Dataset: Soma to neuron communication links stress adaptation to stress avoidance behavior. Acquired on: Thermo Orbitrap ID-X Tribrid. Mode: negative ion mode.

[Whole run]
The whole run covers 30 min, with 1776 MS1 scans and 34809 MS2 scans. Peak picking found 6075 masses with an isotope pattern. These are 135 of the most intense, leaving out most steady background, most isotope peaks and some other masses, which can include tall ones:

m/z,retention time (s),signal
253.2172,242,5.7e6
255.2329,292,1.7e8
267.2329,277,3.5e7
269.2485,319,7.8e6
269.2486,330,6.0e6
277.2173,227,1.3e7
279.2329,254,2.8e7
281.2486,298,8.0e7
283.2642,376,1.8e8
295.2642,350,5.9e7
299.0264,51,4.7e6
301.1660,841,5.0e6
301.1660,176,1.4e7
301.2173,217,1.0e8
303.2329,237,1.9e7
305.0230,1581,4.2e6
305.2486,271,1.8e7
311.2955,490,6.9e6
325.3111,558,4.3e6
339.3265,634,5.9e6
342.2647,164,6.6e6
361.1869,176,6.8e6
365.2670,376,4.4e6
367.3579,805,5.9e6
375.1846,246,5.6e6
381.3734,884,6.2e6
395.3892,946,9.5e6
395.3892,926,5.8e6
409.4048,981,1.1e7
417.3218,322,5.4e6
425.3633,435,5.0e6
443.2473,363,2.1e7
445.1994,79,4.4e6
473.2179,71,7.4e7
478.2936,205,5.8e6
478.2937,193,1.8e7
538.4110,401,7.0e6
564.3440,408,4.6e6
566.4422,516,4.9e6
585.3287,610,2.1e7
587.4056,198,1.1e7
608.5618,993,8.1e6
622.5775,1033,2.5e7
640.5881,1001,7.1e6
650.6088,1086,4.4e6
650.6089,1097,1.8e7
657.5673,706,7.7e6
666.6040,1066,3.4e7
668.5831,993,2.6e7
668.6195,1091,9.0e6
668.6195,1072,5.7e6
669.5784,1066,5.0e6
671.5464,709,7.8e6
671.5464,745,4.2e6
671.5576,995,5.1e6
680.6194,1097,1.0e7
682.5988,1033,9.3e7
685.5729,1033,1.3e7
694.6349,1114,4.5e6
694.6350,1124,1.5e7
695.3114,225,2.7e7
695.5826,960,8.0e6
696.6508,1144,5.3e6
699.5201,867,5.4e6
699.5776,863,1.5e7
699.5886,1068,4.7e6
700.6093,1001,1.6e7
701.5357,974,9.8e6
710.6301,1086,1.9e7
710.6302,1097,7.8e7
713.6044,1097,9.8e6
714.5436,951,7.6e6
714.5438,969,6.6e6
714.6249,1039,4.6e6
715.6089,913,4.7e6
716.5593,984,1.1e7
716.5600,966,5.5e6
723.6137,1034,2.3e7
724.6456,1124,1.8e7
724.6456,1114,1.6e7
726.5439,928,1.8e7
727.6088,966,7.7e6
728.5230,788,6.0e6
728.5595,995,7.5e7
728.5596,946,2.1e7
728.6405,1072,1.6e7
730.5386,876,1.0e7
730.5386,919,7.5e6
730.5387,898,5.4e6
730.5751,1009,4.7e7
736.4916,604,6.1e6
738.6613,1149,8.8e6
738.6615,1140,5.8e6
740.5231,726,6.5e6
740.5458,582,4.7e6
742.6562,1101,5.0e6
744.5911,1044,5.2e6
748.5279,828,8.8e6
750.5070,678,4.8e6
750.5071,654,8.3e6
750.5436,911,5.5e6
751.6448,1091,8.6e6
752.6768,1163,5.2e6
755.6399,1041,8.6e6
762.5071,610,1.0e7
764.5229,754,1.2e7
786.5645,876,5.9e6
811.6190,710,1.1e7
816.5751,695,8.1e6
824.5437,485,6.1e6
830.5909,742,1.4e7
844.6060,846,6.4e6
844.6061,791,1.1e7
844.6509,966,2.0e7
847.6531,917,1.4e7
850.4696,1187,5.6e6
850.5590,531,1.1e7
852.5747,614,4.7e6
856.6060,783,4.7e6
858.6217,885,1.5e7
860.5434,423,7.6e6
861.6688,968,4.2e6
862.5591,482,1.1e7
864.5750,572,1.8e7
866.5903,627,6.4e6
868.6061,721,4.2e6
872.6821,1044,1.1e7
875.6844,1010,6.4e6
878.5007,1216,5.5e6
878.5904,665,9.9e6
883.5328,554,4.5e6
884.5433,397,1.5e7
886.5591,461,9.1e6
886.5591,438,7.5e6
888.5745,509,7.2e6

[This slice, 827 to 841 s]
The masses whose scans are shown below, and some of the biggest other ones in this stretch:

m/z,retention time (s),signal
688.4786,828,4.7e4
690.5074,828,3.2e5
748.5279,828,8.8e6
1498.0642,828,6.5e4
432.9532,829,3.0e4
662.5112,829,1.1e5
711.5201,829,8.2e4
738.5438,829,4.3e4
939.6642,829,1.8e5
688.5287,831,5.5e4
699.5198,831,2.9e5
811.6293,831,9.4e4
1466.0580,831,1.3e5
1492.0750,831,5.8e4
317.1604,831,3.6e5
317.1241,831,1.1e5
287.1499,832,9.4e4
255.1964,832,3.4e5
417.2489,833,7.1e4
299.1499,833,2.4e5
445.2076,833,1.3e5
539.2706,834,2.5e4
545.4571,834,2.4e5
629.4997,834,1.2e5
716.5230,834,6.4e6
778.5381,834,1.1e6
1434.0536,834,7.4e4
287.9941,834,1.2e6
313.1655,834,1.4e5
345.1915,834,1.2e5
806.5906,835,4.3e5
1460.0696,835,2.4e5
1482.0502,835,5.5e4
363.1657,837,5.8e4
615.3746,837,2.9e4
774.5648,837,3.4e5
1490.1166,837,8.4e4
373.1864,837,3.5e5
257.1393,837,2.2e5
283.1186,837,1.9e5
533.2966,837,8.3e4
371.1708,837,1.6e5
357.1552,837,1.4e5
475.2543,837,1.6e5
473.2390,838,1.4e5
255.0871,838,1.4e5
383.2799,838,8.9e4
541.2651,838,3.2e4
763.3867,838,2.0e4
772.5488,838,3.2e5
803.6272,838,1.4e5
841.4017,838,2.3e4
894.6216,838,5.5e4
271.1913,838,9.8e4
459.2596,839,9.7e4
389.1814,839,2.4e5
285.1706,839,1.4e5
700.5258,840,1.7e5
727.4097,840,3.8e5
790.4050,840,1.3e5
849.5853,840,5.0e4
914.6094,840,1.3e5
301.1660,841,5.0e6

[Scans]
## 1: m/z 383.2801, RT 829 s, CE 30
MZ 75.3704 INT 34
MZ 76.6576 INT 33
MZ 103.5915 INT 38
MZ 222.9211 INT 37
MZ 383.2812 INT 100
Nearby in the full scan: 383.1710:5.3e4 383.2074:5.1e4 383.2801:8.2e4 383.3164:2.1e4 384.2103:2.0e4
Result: Tentative composition C22H39O5-. This scan alone may not settle the call. Much of the strong signal is not assigned to this ion. The spectrum may be mixed.

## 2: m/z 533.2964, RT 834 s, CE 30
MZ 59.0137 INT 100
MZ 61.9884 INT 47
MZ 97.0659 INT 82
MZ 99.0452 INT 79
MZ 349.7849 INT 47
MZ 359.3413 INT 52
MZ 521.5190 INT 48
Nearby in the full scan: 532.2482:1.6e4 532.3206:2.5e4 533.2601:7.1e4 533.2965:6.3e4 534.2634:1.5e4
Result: Tentative composition C26H45O11-. This ion alone may not settle the call. The spectrum may be mixed.
Assigned peaks:
99.0452 = C5H7O2-
97.0659 = C6H9O-
59.0137 = C2H3O2-

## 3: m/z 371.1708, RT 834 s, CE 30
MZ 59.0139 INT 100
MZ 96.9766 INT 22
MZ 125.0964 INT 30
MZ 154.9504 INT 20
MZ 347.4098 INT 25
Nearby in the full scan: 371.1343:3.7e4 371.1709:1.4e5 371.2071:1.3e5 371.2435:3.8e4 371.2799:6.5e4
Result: Tentative composition C18H27O8-. The spectrum may be mixed.
Assigned peaks:
125.0964 = C8H13O-
59.0139 = C2H3O2-

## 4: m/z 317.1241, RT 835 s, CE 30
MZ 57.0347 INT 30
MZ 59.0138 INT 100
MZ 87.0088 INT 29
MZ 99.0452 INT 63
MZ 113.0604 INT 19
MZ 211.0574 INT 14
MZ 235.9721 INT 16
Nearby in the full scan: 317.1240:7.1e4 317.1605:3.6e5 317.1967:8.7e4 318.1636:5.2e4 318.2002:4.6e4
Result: Composition C14H21O8-; not identified further. This scan alone may not settle the call. The spectrum may be mixed.
Assigned peaks:
113.0604 = C6H9O2-
99.0452 = C5H7O2-
87.0088 = C3H3O3-
59.0138 = C2H3O2-
57.0347 = C3H5O-

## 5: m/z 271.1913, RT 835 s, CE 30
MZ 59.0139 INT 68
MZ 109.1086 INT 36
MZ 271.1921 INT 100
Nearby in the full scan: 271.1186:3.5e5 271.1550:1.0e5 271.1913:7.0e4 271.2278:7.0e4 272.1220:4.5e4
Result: Composition C15H27O4-; not identified further. This scan alone may not settle the call. The spectrum may be mixed.
Assigned peaks:
271.1921 = C15H27O4- (precursor)
59.0139 = C2H3O2-

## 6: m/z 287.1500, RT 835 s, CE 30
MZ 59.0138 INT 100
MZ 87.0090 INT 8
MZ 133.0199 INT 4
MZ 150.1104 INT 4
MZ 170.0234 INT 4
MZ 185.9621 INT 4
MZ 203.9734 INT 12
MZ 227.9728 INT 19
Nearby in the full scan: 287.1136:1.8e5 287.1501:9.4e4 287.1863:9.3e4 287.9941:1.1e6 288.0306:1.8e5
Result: Tentative composition C14H23O6-. The spectrum may be mixed.
Assigned peaks:
87.0090 = C3H3O3-
59.0138 = C2H3O2-

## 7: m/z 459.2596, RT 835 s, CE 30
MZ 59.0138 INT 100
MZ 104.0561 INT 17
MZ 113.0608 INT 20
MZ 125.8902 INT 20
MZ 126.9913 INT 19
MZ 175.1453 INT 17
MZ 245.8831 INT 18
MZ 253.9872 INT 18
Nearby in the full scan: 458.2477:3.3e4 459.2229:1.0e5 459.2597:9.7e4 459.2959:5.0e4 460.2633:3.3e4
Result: Tentative composition C23H39O9-. This scan alone may not settle the call. The spectrum may be mixed.
Assigned peaks:
113.0608 = C6H9O2-
59.0138 = C2H3O2-

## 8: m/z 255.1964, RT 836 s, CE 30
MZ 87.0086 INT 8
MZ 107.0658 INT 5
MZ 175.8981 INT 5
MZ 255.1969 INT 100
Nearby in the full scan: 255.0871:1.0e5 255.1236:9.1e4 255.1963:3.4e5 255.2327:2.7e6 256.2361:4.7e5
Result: Composition C15H27O3-; not identified further. The spectrum may be mixed.

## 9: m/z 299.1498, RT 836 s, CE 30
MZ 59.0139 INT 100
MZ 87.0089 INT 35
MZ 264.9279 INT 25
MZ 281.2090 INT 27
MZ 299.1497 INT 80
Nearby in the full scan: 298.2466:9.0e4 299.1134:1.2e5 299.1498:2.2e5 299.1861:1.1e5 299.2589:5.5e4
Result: Tentative composition C15H23O6-. This scan alone may not settle the call. The spectrum may be mixed.
Assigned peaks:
299.1497 = C15H23O6- (precursor)
87.0089 = C3H3O3-
59.0139 = C2H3O2-

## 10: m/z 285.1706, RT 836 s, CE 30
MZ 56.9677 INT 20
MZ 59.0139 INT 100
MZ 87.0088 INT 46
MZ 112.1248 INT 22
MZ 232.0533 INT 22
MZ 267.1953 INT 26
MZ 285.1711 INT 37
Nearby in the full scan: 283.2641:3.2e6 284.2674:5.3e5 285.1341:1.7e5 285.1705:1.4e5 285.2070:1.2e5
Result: Composition C15H25O5-; not identified further. This scan alone may not settle the call. The spectrum may be mixed.
Assigned peaks:
285.1711 = C15H25O5- (precursor)
87.0088 = C3H3O3-
59.0139 = C2H3O2-

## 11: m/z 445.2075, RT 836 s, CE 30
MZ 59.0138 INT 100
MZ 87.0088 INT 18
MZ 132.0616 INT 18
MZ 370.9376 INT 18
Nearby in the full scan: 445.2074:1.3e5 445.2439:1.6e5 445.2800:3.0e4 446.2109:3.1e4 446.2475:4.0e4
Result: Tentative composition C21H33O10-. This scan alone may not settle the call. The spectrum may be mixed.
Assigned peaks:
87.0088 = C3H3O3-
59.0138 = C2H3O2-

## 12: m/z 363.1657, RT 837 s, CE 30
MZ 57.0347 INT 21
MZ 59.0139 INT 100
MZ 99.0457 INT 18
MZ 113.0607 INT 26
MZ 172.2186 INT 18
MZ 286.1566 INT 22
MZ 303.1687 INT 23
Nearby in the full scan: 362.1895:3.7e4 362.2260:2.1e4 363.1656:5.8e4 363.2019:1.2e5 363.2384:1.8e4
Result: Tentative composition C16H27O9-. The spectrum may be mixed.
Assigned peaks:
113.0607 = C6H9O2-
99.0457 = C5H7O2-
59.0139 = C2H3O2-
57.0347 = C3H5O-

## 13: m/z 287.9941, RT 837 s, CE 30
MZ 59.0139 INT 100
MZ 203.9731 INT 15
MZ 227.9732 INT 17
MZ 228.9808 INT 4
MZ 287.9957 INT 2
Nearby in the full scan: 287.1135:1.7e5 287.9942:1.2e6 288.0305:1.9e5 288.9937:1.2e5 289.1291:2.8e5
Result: Mass differences fit C2H4O2 to 227.9732. Tentative formulas, best first: C8H8N3O5P2-, score 0.66; C6H11NO8PS-, score 0.17. If right, neutral C8H9N3O5P2, [M-H]-. Assuming C8H8N3O5P2-: peaks explained: 227.9732 C6H4N3O3P2-, 203.9731 C4H4N3O3P2-, 59.0139 C2H3O2-. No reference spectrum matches.

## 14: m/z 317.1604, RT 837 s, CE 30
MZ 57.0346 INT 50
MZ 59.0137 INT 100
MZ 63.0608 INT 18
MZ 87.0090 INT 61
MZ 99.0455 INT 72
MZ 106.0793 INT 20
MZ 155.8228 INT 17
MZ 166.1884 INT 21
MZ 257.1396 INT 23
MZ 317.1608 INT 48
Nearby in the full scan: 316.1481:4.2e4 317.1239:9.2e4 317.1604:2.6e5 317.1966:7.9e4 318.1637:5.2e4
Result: Composition C15H25O7-; not identified further.
Assigned peaks:
317.1608 = C15H25O7- (precursor)
257.1396 = C13H21O5-
106.0793 = C8H10-•
99.0455 = C5H7O2-
87.0090 = C3H3O3-
59.0137 = C2H3O2-
57.0346 = C3H5O-

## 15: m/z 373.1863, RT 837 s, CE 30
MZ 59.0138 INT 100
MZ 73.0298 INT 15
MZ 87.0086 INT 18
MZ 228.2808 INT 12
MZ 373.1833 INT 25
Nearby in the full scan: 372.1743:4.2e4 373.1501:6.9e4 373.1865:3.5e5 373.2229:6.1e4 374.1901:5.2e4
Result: Composition C18H29O8-; not identified further.
Assigned peaks:
373.1833 = C18H29O8- (precursor)
87.0086 = C3H3O3-
73.0298 = C3H5O2-
59.0138 = C2H3O2-

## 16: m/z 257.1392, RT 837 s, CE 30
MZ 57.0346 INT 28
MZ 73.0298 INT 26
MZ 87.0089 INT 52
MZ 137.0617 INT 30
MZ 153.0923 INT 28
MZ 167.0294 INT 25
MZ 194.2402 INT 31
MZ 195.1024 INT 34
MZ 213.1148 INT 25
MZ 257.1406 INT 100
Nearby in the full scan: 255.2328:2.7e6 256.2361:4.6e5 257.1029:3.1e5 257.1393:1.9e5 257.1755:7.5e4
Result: Composition C13H21O5-; not identified further.
Assigned peaks:
257.1406 = C13H21O5- (precursor)
195.1024 = C11H15O3-
153.0923 = C9H13O2-
137.0617 = C8H9O2-
87.0089 = C3H3O3-
73.0298 = C3H5O2-
57.0346 = C3H5O-

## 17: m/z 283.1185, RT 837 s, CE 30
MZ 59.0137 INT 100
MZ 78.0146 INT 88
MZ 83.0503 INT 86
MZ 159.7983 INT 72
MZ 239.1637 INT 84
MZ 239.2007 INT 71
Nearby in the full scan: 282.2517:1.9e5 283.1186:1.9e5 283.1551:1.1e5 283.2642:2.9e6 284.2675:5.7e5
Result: Composition C14H19O6-; not identified further. This scan alone may not settle the call. The spectrum may be mixed.

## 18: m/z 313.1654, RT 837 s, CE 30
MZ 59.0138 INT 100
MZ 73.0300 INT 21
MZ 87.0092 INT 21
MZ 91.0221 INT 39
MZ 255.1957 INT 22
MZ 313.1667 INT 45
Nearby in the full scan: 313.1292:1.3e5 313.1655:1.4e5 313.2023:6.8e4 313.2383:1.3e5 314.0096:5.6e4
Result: Tentative composition C16H25O6-. This scan alone may not settle the call. The spectrum may be mixed.
Assigned peaks:
313.1667 = C16H25O6- (precursor)
87.0092 = C3H3O3-
73.0300 = C3H5O2-
59.0138 = C2H3O2-

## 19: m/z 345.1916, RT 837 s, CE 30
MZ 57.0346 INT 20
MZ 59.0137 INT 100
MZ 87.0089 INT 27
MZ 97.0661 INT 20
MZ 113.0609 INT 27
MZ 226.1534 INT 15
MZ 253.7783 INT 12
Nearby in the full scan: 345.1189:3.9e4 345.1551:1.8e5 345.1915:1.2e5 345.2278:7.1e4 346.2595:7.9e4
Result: Composition C17H29O7-; not identified further.
Assigned peaks:
113.0609 = C6H9O2-
97.0661 = C6H9O-
87.0089 = C3H3O3-
59.0137 = C2H3O2-
57.0346 = C3H5O-

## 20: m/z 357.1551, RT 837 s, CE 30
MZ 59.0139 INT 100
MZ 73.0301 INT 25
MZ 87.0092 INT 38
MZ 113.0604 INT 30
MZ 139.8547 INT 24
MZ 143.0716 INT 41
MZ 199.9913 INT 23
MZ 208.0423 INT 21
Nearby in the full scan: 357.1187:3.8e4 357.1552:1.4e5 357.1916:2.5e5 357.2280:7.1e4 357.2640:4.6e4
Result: Composition C17H25O8-; not identified further.
Assigned peaks:
143.0716 = C7H11O3-
113.0604 = C6H9O2-
87.0092 = C3H3O3-
73.0301 = C3H5O2-
59.0139 = C2H3O2-

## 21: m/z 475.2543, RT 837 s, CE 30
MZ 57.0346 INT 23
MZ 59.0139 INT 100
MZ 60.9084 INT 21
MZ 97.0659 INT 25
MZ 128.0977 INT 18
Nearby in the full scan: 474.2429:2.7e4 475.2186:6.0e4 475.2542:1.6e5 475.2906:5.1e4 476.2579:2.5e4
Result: Tentative composition C23H39O10-. This scan alone may not settle the call.
Assigned peaks:
97.0659 = C6H9O-
59.0139 = C2H3O2-
57.0346 = C3H5O-

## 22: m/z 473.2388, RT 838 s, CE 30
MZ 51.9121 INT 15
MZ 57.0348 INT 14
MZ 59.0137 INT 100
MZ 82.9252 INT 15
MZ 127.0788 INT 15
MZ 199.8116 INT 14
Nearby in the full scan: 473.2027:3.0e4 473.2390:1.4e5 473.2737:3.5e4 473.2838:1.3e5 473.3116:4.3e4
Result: Tentative composition C23H37O10-. This scan alone may not settle the call. The spectrum may be mixed.
Assigned peaks:
59.0137 = C2H3O2-
57.0348 = C3H5O-

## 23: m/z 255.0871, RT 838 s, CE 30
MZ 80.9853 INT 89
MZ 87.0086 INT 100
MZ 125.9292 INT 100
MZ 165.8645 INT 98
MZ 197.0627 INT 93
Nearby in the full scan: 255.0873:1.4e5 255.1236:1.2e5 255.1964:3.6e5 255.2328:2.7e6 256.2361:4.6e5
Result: Tentative composition C12H15O6-. The spectrum may be mixed.

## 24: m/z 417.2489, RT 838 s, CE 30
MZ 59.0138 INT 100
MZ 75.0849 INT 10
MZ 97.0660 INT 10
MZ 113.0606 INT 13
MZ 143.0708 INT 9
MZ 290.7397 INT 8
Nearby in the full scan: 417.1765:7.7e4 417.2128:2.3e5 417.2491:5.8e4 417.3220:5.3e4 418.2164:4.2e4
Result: Composition C21H37O8-; not identified further.
Assigned peaks:
143.0708 = C7H11O3-
113.0606 = C6H9O2-
97.0660 = C6H9O-
59.0138 = C2H3O2-

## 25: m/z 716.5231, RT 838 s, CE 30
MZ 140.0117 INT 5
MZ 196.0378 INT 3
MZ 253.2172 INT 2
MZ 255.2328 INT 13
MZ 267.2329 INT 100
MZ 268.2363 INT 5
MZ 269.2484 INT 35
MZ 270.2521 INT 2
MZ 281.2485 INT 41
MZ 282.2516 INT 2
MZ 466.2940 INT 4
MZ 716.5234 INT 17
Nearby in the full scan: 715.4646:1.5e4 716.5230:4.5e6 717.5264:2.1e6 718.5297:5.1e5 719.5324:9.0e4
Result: Level 3: PE 34:1 | C39H76NO8P | [M-H]-. Only the total of carbons and double bonds is known.
Assigned peaks:
716.5234 = C39H75NO8P- (precursor)
466.2940 = C22H45NO7P-
281.2485 = C18H33O2-
269.2484 = C17H33O2-
267.2329 = C17H31O2-
255.2328 = C16H31O2-
140.0117 = C2H7NO4P-

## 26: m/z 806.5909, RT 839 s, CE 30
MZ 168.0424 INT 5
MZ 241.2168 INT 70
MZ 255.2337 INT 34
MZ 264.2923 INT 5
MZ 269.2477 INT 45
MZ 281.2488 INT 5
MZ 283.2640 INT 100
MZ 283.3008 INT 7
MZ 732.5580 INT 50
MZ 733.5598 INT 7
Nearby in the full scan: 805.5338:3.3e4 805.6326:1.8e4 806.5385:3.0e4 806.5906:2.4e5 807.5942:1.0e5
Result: Level 3: PC 33:0 | C41H82NO8P | [M+CH3COO]-. Sum composition; the individual chains are not resolved.
Assigned peaks:
283.3008 = C19H39O-
283.2640 = C18H35O2-
281.2488 = C18H33O2-
269.2477 = C17H33O2-
255.2337 = C16H31O2-
241.2168 = C15H29O2-
168.0424 = C4H11NO4P-

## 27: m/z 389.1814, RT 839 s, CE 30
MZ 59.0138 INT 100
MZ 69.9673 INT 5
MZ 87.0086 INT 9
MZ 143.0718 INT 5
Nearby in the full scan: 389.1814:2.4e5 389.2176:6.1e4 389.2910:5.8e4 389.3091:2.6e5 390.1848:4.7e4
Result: Composition C18H29O9-; not identified further.
Assigned peaks:
143.0718 = C7H11O3-
87.0086 = C3H3O3-
59.0138 = C2H3O2-

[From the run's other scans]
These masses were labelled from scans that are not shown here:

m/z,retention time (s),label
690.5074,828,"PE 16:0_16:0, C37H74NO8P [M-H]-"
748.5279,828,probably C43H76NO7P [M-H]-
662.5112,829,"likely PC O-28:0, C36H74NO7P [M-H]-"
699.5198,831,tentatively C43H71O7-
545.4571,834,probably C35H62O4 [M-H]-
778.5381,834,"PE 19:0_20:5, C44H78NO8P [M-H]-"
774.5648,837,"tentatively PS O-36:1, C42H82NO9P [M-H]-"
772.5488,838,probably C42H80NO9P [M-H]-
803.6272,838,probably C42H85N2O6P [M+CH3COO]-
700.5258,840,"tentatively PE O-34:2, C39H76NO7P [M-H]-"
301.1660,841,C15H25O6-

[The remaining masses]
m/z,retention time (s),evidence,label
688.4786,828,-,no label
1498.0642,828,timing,probably [2M-H]- of the molecule that gives 748.5279 (C43H76NO7P)
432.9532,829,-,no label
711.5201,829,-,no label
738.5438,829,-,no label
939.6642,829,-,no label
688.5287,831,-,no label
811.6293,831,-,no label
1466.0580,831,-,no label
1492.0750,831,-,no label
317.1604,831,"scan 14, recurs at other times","C15H25O7- (perhaps background, or a peak's tail)"
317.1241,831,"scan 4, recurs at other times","probably C14H21O8- (the spectrum may be mixed) (perhaps background, or a peak's tail)"
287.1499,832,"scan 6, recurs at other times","tentatively C14H23O6- (the spectrum may be mixed) (perhaps background, or a peak's tail)"
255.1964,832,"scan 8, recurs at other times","probably C15H27O3- (the spectrum may be mixed) (perhaps background, or a peak's tail)"
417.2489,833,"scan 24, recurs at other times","C21H37O8- (perhaps background, or a peak's tail)"
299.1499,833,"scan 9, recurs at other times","tentatively C15H23O6- (the spectrum may be mixed) (perhaps background, or a peak's tail)"
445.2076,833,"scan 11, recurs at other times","tentatively C21H33O10- (the spectrum may be mixed) (perhaps background, or a peak's tail)"
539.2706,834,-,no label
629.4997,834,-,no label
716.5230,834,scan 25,"PE 34:1, C39H76NO8P [M-H]-"
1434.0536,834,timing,probably [2M-H]- of the molecule that gives 716.5230 (PE 34:1)
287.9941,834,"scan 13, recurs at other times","no label (perhaps background, or a peak's tail)"
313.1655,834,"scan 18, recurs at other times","tentatively C16H25O6- (the spectrum may be mixed) (perhaps background, or a peak's tail)"
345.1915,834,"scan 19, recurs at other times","C17H29O7- (perhaps background, or a peak's tail)"
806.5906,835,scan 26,"PC 33:0, C41H82NO8P [M+CH3COO]-"
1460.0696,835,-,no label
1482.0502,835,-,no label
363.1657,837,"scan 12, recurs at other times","tentatively C16H27O9- (the spectrum may be mixed) (perhaps background, or a peak's tail)"
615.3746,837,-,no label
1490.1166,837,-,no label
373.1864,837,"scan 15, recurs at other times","C18H29O8- (perhaps background, or a peak's tail)"
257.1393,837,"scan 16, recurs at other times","C13H21O5- (perhaps background, or a peak's tail)"
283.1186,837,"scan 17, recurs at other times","probably C14H19O6- (the spectrum may be mixed) (perhaps background, or a peak's tail)"
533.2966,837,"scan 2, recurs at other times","tentatively C26H45O11- (the spectrum may be mixed) (perhaps background, or a peak's tail)"
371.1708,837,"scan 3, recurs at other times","tentatively C18H27O8- (the spectrum may be mixed) (perhaps background, or a peak's tail)"
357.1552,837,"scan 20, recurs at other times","C17H25O8- (perhaps background, or a peak's tail)"
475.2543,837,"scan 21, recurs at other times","tentatively C23H39O10- (perhaps background, or a peak's tail)"
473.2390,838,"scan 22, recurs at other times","tentatively C23H37O10- (the spectrum may be mixed) (perhaps background, or a peak's tail)"
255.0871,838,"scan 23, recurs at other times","tentatively C12H15O6- (the spectrum may be mixed) (perhaps background, or a peak's tail)"
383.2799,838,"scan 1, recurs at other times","tentatively C22H39O5- (the spectrum may be mixed) (perhaps background, or a peak's tail)"
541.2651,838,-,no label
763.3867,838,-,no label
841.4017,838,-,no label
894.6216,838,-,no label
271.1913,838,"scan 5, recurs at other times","probably C15H27O4- (the spectrum may be mixed) (perhaps background, or a peak's tail)"
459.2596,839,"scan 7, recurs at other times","tentatively C23H39O9- (the spectrum may be mixed) (perhaps background, or a peak's tail)"
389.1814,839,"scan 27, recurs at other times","C18H29O9- (perhaps background, or a peak's tail)"
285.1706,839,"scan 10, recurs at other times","probably C15H25O5- (the spectrum may be mixed) (perhaps background, or a peak's tail)"
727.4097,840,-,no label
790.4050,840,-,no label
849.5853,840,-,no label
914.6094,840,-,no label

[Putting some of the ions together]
- At 828 s, 2 masses probably come from one molecule, C43H76NO7P: 748.5279 [M-H]- and 1498.0642 [2M-H]-.
- At 834 s, 2 masses probably come from one molecule, PE 34:1 (C39H76NO8P): 716.5230 [M-H]- and 1434.0536 [2M-H]-.